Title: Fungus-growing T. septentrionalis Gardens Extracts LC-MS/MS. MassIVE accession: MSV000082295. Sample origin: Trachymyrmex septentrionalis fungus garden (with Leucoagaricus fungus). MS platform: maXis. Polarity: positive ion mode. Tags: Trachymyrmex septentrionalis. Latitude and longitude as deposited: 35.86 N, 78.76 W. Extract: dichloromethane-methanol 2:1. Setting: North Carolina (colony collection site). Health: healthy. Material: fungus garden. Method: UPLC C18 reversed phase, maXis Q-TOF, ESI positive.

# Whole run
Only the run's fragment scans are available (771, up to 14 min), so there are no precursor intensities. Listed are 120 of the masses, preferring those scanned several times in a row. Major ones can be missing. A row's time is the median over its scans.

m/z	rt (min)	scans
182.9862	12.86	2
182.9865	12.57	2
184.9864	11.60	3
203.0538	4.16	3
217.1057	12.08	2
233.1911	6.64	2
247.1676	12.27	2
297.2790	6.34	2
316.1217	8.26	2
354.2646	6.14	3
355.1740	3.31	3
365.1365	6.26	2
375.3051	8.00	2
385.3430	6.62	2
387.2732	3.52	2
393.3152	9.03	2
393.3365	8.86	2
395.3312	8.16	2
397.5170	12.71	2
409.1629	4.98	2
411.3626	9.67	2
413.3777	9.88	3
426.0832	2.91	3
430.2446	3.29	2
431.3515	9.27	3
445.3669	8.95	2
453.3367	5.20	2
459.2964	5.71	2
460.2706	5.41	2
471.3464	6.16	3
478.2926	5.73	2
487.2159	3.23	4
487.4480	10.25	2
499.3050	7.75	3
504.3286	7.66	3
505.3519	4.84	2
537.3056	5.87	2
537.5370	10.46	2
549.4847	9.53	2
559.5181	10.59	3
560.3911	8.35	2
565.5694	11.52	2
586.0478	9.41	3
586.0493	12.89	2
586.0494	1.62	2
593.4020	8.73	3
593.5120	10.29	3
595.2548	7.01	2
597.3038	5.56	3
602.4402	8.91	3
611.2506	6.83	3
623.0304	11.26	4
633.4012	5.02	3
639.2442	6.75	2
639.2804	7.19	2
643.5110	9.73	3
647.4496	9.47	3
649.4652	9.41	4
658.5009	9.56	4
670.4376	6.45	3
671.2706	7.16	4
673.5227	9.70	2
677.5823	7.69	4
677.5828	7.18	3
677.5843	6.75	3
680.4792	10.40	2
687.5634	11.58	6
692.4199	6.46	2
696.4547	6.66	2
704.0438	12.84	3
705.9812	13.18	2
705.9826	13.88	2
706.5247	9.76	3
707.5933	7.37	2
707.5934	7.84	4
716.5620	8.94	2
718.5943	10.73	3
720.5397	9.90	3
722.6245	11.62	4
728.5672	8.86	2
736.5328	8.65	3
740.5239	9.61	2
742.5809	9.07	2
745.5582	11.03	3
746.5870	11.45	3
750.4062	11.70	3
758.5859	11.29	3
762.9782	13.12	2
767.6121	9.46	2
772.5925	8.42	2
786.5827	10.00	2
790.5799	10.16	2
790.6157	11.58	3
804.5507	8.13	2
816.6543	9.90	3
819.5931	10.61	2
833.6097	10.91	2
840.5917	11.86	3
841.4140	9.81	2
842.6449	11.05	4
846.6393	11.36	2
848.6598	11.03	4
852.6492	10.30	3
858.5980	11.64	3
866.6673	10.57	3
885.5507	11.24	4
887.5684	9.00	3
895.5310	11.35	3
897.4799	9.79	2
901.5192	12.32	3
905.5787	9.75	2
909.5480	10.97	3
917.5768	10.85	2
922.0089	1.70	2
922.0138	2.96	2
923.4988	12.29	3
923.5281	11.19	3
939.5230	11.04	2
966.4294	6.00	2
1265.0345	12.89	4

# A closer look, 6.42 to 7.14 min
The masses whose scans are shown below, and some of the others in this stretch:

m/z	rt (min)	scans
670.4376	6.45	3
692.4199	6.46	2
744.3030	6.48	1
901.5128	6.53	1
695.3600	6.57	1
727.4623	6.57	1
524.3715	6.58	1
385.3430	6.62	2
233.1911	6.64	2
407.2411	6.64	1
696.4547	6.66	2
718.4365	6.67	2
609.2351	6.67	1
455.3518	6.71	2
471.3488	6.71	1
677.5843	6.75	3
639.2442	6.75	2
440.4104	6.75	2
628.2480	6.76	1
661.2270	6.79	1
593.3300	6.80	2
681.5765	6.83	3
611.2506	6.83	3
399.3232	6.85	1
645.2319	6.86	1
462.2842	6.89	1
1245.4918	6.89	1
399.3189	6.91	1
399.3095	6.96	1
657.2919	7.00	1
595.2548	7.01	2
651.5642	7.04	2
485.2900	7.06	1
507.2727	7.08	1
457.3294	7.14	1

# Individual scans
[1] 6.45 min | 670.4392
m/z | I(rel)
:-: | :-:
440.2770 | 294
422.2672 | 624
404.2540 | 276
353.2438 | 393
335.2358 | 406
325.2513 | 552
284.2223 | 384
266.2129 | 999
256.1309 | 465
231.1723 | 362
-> [M+H]+ of C33H59N5O9; a weak lead is Stephensiolide I, CCCCCCCCCCCC(=O)NC1C(=O)NC(CO)C(=O)NC(CO)C(=O)NC(C(C)C)C(=O)NC(C(C)CC)C(=O)OC1C or something close to it. This scan alone may not settle the call.
Peaks: 231.1723 C11H23N2O3+; 266.2129 C16H28NO2+; 284.2223 C16H30NO3+; 353.2438 C19H33N2O4+; 422.2672 C22H36N3O5+; 440.2770 C22H38N3O6+

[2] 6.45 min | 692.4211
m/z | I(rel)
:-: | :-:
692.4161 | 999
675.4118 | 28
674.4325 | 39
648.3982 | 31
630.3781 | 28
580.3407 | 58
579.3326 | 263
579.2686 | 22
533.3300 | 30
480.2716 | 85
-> Comes out with scan 1, and together they fit one molecule, C33H59N5O9, as [M+H]+ there and [M+Na]+ here. [M+Na]+ of C33H59N5O9; a weak lead is Stephensiolide I, CCCCCCCCCCCC(=O)NC1C(=O)NC(CO)C(=O)NC(CO)C(=O)NC(C(C)C)C(=O)NC(C(C)CC)C(=O)OC1C or something close to it. Class: Peptidomimetics. This ion alone may not settle the call.
Peaks: 630.3781 C32H53N3NaO8+; 692.4161 C33H59N5NaO9+ precursor

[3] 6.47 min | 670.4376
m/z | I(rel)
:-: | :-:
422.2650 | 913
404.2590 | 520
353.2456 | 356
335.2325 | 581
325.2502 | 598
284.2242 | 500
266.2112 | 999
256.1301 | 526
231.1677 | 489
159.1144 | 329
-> [M+H]+ of C33H59N5O9; a weak lead is Stephensiolide I, CCCCCCCCCCCC(=O)NC1C(=O)NC(CO)C(=O)NC(CO)C(=O)NC(C(C)C)C(=O)NC(C(C)CC)C(=O)OC1C or something close to it. Class: Peptidomimetics.
Structure candidates for C33H59N5O9 [M+H]+, most likely first: Stephensiolide I, CCCCCCCCCCCC(=O)NC1C(=O)NC(CO)C(=O)NC(CO)C(=O)NC(C(C)C)C(=O)NC(C(C)CC)C(=O)OC1C (0.27); not listed (0.73)
Peaks: 256.1301 C11H18N3O4+; 266.2112 C16H28NO2+; 284.2242 C16H30NO3+; 325.2502 C18H33N2O3+; 335.2325 C19H31N2O3+; 404.2590 C24H36O5+•; 422.2650 C22H36N3O5+

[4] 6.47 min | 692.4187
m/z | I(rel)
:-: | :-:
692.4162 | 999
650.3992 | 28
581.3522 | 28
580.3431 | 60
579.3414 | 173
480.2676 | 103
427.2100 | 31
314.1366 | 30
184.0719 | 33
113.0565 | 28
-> Elutes with scan 1, and together they fit one molecule, C33H59N5O9, as [M+H]+ there and [M+Na]+ here. [M+Na]+ of C33H59N5O9; a weak lead is Stephensiolide I, CCCCCCCCCCCC(=O)NC1C(=O)NC(CO)C(=O)NC(CO)C(=O)NC(C(C)C)C(=O)NC(C(C)CC)C(=O)OC1C or something close to it. Class: Peptidomimetics. This ion alone may not settle the call.
Peaks: 113.0565 C4H10NaO2+; 184.0719 C7H10N3O3+; 650.3992 C32H57N3NaO9+; 692.4162 C33H59N5NaO9+ precursor

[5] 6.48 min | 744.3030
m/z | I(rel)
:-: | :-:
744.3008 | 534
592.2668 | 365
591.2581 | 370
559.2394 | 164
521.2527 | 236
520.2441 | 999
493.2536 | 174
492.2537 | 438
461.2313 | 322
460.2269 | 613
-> Formula candidates: C41H46NO12+, score 0.13; C38H50NO12S+, score 0.13.

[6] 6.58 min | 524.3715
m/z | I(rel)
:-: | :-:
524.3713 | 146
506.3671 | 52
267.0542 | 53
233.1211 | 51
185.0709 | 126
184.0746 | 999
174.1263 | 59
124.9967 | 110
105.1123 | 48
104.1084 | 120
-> [M+H]+ of LPC 18:0, C26H54NO7P (rule-based lipid annotation).

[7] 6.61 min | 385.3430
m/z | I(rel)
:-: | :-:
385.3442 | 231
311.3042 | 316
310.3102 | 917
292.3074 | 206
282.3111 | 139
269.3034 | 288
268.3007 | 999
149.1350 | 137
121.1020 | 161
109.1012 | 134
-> Best ion formula, uncertain: C22H45N2O3+.
Peaks: 109.1012 C8H13+; 121.1020 C9H13+; 268.3007 C18H38N+; 310.3102 C20H40NO+; 311.3042 C19H39N2O+; 385.3442 C22H45N2O3+ precursor

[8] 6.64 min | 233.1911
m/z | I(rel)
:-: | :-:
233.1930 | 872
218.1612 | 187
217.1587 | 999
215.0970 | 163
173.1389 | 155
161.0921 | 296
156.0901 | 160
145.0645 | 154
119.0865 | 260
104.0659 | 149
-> Fragments with one fitting formula: 119.0865 C9H11+.

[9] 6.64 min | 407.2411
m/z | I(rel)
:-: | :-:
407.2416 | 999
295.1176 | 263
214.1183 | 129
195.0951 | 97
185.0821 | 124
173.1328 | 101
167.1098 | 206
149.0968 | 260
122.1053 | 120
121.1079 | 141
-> Best ion formula, uncertain: C21H36NaO6+. This scan alone may not settle the call.

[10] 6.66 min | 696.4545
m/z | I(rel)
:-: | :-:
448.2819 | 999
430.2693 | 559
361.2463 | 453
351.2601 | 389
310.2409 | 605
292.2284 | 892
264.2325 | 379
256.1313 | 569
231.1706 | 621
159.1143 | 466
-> C35H62N5O9+; most likely C35H61N5O9 as [M+H]+. No structure assigned. Class: Peptidomimetics.
Structure candidates for C35H61N5O9 [M+H]+, most likely first: Stephensiolide J, CCCCCCCCC=CCCCC(=O)NC1C(=O)NC(CO)C(=O)NC(CO)C(=O)NC(C(C)C)C(=O)NC(C(C)CC)C(=O)OC1C (0.17); not listed (0.83)
Peaks: 231.1706 C11H23N2O3+; 264.2325 C17H30NO+; 292.2284 C18H30NO2+; 310.2409 C21H30N2+•; 351.2601 C15H35N4O5+; 448.2819 C24H38N3O5+

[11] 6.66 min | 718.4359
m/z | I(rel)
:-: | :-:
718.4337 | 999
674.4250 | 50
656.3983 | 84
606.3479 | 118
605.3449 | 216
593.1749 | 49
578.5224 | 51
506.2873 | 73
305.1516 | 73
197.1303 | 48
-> Appears at about the same time as scan 10, and together they fit one molecule, C35H61N5O9, as [M+H]+ there and [M+Na]+ here. The ion is then C35H61N5NaO9+.
Peaks: 674.4250 C34H59N4NaO8+•; 718.4337 C35H61N5NaO9+ precursor

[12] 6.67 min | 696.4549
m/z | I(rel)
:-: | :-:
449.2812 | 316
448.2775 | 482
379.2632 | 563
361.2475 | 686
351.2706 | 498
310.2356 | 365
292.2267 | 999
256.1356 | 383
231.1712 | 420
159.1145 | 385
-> C35H62N5O9+; most likely C35H61N5O9 as [M+H]+. No structure assigned. Class: Peptidomimetics.
Structure candidates for C35H61N5O9 [M+H]+, most likely first: Stephensiolide J, CCCCCCCCC=CCCCC(=O)NC1C(=O)NC(CO)C(=O)NC(CO)C(=O)NC(C(C)C)C(=O)NC(C(C)CC)C(=O)OC1C (0.38); not listed (0.62)
Peaks: 231.1712 C11H23N2O3+; 292.2267 C18H30NO2+; 351.2706 C25H35O+; 379.2632 C26H35O2+

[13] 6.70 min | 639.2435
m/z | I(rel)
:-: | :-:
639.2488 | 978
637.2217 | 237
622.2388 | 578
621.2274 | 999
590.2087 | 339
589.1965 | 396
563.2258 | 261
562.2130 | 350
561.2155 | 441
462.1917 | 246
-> C35H35N4O8+; most likely C35H34N4O8 as [M+H]+. No structure assigned. This scan alone may not settle the call.
Peaks: 462.1917 C27H28NO6+; 561.2155 C33H29N4O5+; 562.2130 C34H30N2O6+•; 622.2388 C35H34N4O7+•; 639.2488 C35H35N4O8+ precursor

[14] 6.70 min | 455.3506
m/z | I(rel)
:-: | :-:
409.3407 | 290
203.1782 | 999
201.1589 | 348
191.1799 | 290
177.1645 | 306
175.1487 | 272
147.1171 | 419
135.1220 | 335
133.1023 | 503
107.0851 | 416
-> Ion formula C30H47O3+; adduct and structure open.

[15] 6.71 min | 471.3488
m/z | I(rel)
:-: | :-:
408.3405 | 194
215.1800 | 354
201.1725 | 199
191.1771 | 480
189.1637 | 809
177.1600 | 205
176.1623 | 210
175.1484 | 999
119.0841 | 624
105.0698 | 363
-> Best ion formula, uncertain: C30H47O4+. Much of the strong signal is not assigned to this ion.

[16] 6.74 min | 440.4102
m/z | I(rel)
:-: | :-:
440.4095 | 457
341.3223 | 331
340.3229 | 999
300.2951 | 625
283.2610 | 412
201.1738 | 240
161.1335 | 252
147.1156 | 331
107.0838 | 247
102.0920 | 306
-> Best ion formula, uncertain: C27H54NO3+. Much of the strong signal is not assigned to this ion.

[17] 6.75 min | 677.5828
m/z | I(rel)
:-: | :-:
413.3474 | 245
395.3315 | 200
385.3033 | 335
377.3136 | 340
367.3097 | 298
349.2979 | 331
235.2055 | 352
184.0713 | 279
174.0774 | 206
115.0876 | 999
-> Fragments with one fitting formula: 115.0876 C5H11N2O+.

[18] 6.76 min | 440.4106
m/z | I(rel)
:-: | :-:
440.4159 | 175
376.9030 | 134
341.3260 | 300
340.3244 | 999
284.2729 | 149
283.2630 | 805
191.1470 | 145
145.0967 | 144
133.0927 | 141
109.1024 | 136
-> Best ion formula, uncertain: C27H54NO3+.

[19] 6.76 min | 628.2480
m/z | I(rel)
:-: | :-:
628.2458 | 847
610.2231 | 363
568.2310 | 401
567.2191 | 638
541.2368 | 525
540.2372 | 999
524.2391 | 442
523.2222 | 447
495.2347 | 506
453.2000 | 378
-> Mass differences fit C2H4O2 to 568.2310.

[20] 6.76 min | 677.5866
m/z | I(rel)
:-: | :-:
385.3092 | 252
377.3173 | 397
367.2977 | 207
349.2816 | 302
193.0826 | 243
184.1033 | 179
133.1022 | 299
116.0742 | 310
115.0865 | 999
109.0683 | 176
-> Fragments with one fitting formula: 133.1022 C10H13+, 115.0865 C5H11N2O+.

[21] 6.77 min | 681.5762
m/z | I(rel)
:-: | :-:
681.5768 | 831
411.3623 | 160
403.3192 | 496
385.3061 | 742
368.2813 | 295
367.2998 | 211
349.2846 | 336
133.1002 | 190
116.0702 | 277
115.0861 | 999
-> Best ion formula, uncertain: C40H77N2O6+.
Structure candidates for C40H76N2O6 [M+H]+, most likely first: CCCCCCCCCCCCCC(CC(=O)NC(CCCN)C(=O)O)OC(=O)C(O)CCCCCCCCC1CC1CCCCCC (0.37); CCCCCCCCCCCCCC(CC(=O)NC(CCCN)C(=O)O)OC(=O)CC(O)CCCCCCCC1CC1CCCCCC (0.06); not listed (0.57)
Peaks: 115.0861 C5H11N2O+; 116.0702 C5H10NO2+; 133.1002 C10H13+; 349.2846 C21H37N2O2+; 367.2998 C26H39O+; 368.2813 C21H38NO4+; 385.3061 C21H41N2O4+; 403.3192 C21H43N2O5+; 681.5768 C40H77N2O6+ precursor

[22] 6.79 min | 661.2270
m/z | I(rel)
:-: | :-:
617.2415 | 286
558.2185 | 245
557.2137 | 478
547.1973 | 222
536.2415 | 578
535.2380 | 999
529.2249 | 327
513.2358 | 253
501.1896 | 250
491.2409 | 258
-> Elutes with scan 13, and together they fit one molecule, C35H34N4O8, as [M+H]+ there and [M+Na]+ here. So this ion is probably C35H34N4NaO8+.
Peaks: 535.2380 C32H31N4O4+; 617.2415 C34H34N4NaO6+

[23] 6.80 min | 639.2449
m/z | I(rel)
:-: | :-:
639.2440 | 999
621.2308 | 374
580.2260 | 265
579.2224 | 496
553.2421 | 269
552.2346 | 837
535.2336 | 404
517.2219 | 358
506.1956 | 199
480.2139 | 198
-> C35H35N4O8+; most likely C35H34N4O8 as [M+H]+. No structure assigned. Class: Tetrapyrroles and derivatives.
Peaks: 579.2224 C33H31N4O6+; 621.2308 C35H33N4O7+; 639.2440 C35H35N4O8+ precursor

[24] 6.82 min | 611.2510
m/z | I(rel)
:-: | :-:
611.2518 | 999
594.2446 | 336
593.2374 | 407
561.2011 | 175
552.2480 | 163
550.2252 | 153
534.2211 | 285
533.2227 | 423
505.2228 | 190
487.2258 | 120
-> Best ion formula, uncertain: C34H35N4O7+. Class: Tetrapyrroles and derivatives.
Structure candidates for C34H34N4O7 [M+H]+, most likely first: C=Cc1c(C)c2cc3[nH]c(cc4nc(cc5nc(cc1[nH]2)C(C(O)O)=C5CCC(=O)O)C(CCC(=O)O)=C4C)c(CO)c3C=C (0.15); C=CC1=C(CO)c2cc3[nH]c(cc4nc(cc5[nH]c(cc1n2)c(C)c5C=C)C(C(O)O)=C4CCC(=O)O)c(CCC(=O)O)c3C (0.06); not listed (0.79)
Peaks: 533.2227 C32H29N4O4+; 534.2211 C29H32N3O7+; 552.2480 C33H34N3O5+; 593.2374 C34H33N4O6+; 594.2446 C34H34N4O6+•; 611.2518 C34H35N4O7+ precursor

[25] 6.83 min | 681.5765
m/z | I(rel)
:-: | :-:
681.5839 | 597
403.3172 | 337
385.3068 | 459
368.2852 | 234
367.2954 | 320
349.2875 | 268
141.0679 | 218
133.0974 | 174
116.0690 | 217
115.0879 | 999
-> Best ion formula, uncertain: C40H77N2O6+.
Structure candidates for C40H76N2O6 [M+H]+, most likely first: CCCCCCCCCCCCCC(CC(=O)NC(CCCN)C(=O)O)OC(=O)C(O)CCCCCCCCC1CC1CCCCCC (0.37); CCCCCCCCCCCCCC(CC(=O)NC(CCCN)C(=O)O)OC(=O)CC(O)CCCCCCCC1CC1CCCCCC (0.11); not listed (0.52)
Peaks: 115.0879 C5H11N2O+; 133.0974 C5H13N2O2+; 367.2954 C21H39N2O3+; 368.2852 C24H36N2O+•; 385.3068 C21H41N2O4+; 403.3172 C21H43N2O5+; 681.5839 C40H77N2O6+ precursor

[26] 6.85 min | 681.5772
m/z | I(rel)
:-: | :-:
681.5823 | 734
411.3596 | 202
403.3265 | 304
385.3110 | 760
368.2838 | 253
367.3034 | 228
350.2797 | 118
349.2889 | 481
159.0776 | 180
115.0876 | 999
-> Best ion formula, uncertain: C40H77N2O6+.
Structure candidates for C40H76N2O6 [M+H]+, most likely first: CCCCCCCCCCCCCC(CC(=O)NC(CCCN)C(=O)O)OC(=O)C(O)CCCCCCCCC1CC1CCCCCC (0.20); CCCCCCCCCCCCCC(CC(=O)NC(CCCN)C(=O)O)OC(=O)CC(O)CCCCCCCC1CC1CCCCCC (0.03); not listed (0.77)
Peaks: 115.0876 C5H11N2O+; 159.0776 C6H11N2O3+; 349.2889 C26H37+; 368.2838 C24H36N2O+•; 411.3596 C24H47N2O3+; 681.5823 C40H77N2O6+ precursor

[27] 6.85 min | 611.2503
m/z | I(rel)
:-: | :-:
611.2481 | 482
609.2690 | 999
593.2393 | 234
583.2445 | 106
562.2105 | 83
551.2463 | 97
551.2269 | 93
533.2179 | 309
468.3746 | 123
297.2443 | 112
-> Best ion formula, uncertain: C34H35N4O7+. This scan alone may not settle the call.

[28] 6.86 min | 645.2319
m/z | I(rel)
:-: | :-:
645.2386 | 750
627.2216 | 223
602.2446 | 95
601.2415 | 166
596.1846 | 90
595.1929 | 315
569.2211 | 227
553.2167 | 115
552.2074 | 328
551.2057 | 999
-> Mass differences fit H2O to 627.2216, CO2 to 601.2415.

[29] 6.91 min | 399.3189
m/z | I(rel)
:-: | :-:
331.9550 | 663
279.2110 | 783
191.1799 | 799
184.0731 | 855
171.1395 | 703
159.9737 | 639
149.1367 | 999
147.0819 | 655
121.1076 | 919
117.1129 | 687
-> Fragments with one fitting formula: 171.1395 C10H19O2+, 117.1129 C4H13N4+.

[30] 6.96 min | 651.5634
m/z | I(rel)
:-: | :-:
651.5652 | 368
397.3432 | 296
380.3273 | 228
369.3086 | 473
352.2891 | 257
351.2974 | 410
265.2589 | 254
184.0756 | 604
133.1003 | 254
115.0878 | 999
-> Fragments with one fitting formula: 115.0878 C5H11N2O+.

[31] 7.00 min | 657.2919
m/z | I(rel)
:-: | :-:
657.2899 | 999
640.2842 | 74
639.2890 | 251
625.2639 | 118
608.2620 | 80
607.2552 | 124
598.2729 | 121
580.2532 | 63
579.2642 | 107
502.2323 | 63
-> Mass differences fit CH4O to 625.2639.

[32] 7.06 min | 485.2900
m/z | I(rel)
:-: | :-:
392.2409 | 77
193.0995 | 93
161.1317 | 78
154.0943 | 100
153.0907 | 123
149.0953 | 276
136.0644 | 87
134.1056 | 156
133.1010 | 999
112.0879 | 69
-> [M+H]+ of C29H40O6, probably CCCc1ccc(C2OC(C(O)CO)C3OC(c4ccc(CCC)cc4)OC(CCC)C3O2)cc1.
Structure candidates for C29H40O6 [M+H]+, most likely first: CCCc1ccc(C2OC(C(O)CO)C3OC(c4ccc(CCC)cc4)OC(CCC)C3O2)cc1 (0.83); not listed (0.17)
Peaks: 133.1010 C10H13+; 149.0953 C10H13O+; 153.0907 C9H13O2+; 161.1317 C12H17+

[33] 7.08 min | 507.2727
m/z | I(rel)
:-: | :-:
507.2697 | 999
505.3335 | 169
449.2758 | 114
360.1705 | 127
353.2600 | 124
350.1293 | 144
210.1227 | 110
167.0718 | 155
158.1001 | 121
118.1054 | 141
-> Appears at about the same time as scan 32, and the two masses fit one molecule, C29H40O6, as [M+H]+ there and [M+Na]+ here. So this ion is probably C29H40NaO6+.

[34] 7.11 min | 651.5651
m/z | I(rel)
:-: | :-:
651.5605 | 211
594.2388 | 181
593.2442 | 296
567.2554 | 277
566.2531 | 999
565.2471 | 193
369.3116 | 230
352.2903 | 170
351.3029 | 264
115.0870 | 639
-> Ion formula C39H75N2O5+; adduct and structure open. This scan alone may not settle the call. Much of the strong signal is not assigned to this ion.

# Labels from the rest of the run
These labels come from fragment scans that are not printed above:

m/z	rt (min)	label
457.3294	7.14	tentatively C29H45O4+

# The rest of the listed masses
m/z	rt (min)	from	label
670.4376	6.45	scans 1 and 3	tentatively Stephensiolide I or an isomer, C33H59N5O9 [M+H]+
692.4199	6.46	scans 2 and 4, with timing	probably [M+Na]+ of the molecule that gives 670.4376 (tentatively Stephensiolide I or an isomer)
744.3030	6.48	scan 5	not assigned
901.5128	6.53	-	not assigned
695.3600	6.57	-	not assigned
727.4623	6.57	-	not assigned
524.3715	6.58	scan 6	LPC 18:0, C26H54NO7P [M+H]+
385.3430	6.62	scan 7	tentatively C22H45N2O3+
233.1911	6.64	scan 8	not assigned
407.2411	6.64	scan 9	tentatively C21H36NaO6+
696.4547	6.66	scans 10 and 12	probably C35H61N5O9 [M+H]+
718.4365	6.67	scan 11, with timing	probably [M+Na]+ of the molecule that gives 696.4547 (C35H61N5O9)
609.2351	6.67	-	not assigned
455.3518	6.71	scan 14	probably C30H47O3+
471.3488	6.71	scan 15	tentatively C30H47O4+ (the spectrum may be mixed)
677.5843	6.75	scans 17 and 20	not assigned
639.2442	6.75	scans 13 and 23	probably C35H34N4O8 [M+H]+
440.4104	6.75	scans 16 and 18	tentatively C27H54NO3+ (the spectrum may be mixed)
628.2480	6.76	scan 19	not assigned
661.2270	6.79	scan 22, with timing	probably [M+Na]+ of the molecule that gives 639.2442 (C35H34N4O8)
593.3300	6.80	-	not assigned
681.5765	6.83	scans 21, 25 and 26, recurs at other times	tentatively C40H77N2O6+ (perhaps background, or a peak's tail)
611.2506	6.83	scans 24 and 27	tentatively C34H35N4O7+
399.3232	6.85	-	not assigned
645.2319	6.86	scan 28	not assigned
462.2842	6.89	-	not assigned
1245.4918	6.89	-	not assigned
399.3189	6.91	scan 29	not assigned
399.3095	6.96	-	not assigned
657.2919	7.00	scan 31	not assigned
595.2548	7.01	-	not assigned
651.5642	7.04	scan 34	probably C39H75N2O5+ (the spectrum may be mixed)
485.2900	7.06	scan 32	likely CCCc1ccc(C2OC(C(O)CO)C3OC(c4ccc(CCC)cc4)OC(CCC)C3O2)cc1, C29H40O6 [M+H]+
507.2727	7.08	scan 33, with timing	probably [M+Na]+ of the molecule that gives 485.2900 (C29H40O6)

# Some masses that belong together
- At 6.45 min, 2 masses probably come from one molecule, tentatively Stephensiolide I or an isomer (C33H59N5O9): 670.4376 [M+H]+ and 692.4199 [M+Na]+.
- At 6.66 min, 2 masses probably come from one molecule, C35H61N5O9: 696.4547 [M+H]+ and 718.4365 [M+Na]+.
- At 6.75 min, 2 masses probably come from one molecule, C35H34N4O8: 639.2442 [M+H]+ and 661.2270 [M+Na]+.
- At 7.06 min, 2 masses probably come from one molecule, likely CCCc1ccc(C2OC(C(O)CO)C3OC(c4ccc(CCC)cc4)OC(CCC)C3O2)cc1 (C29H40O6): 485.2900 [M+H]+ and 507.2727 [M+Na]+.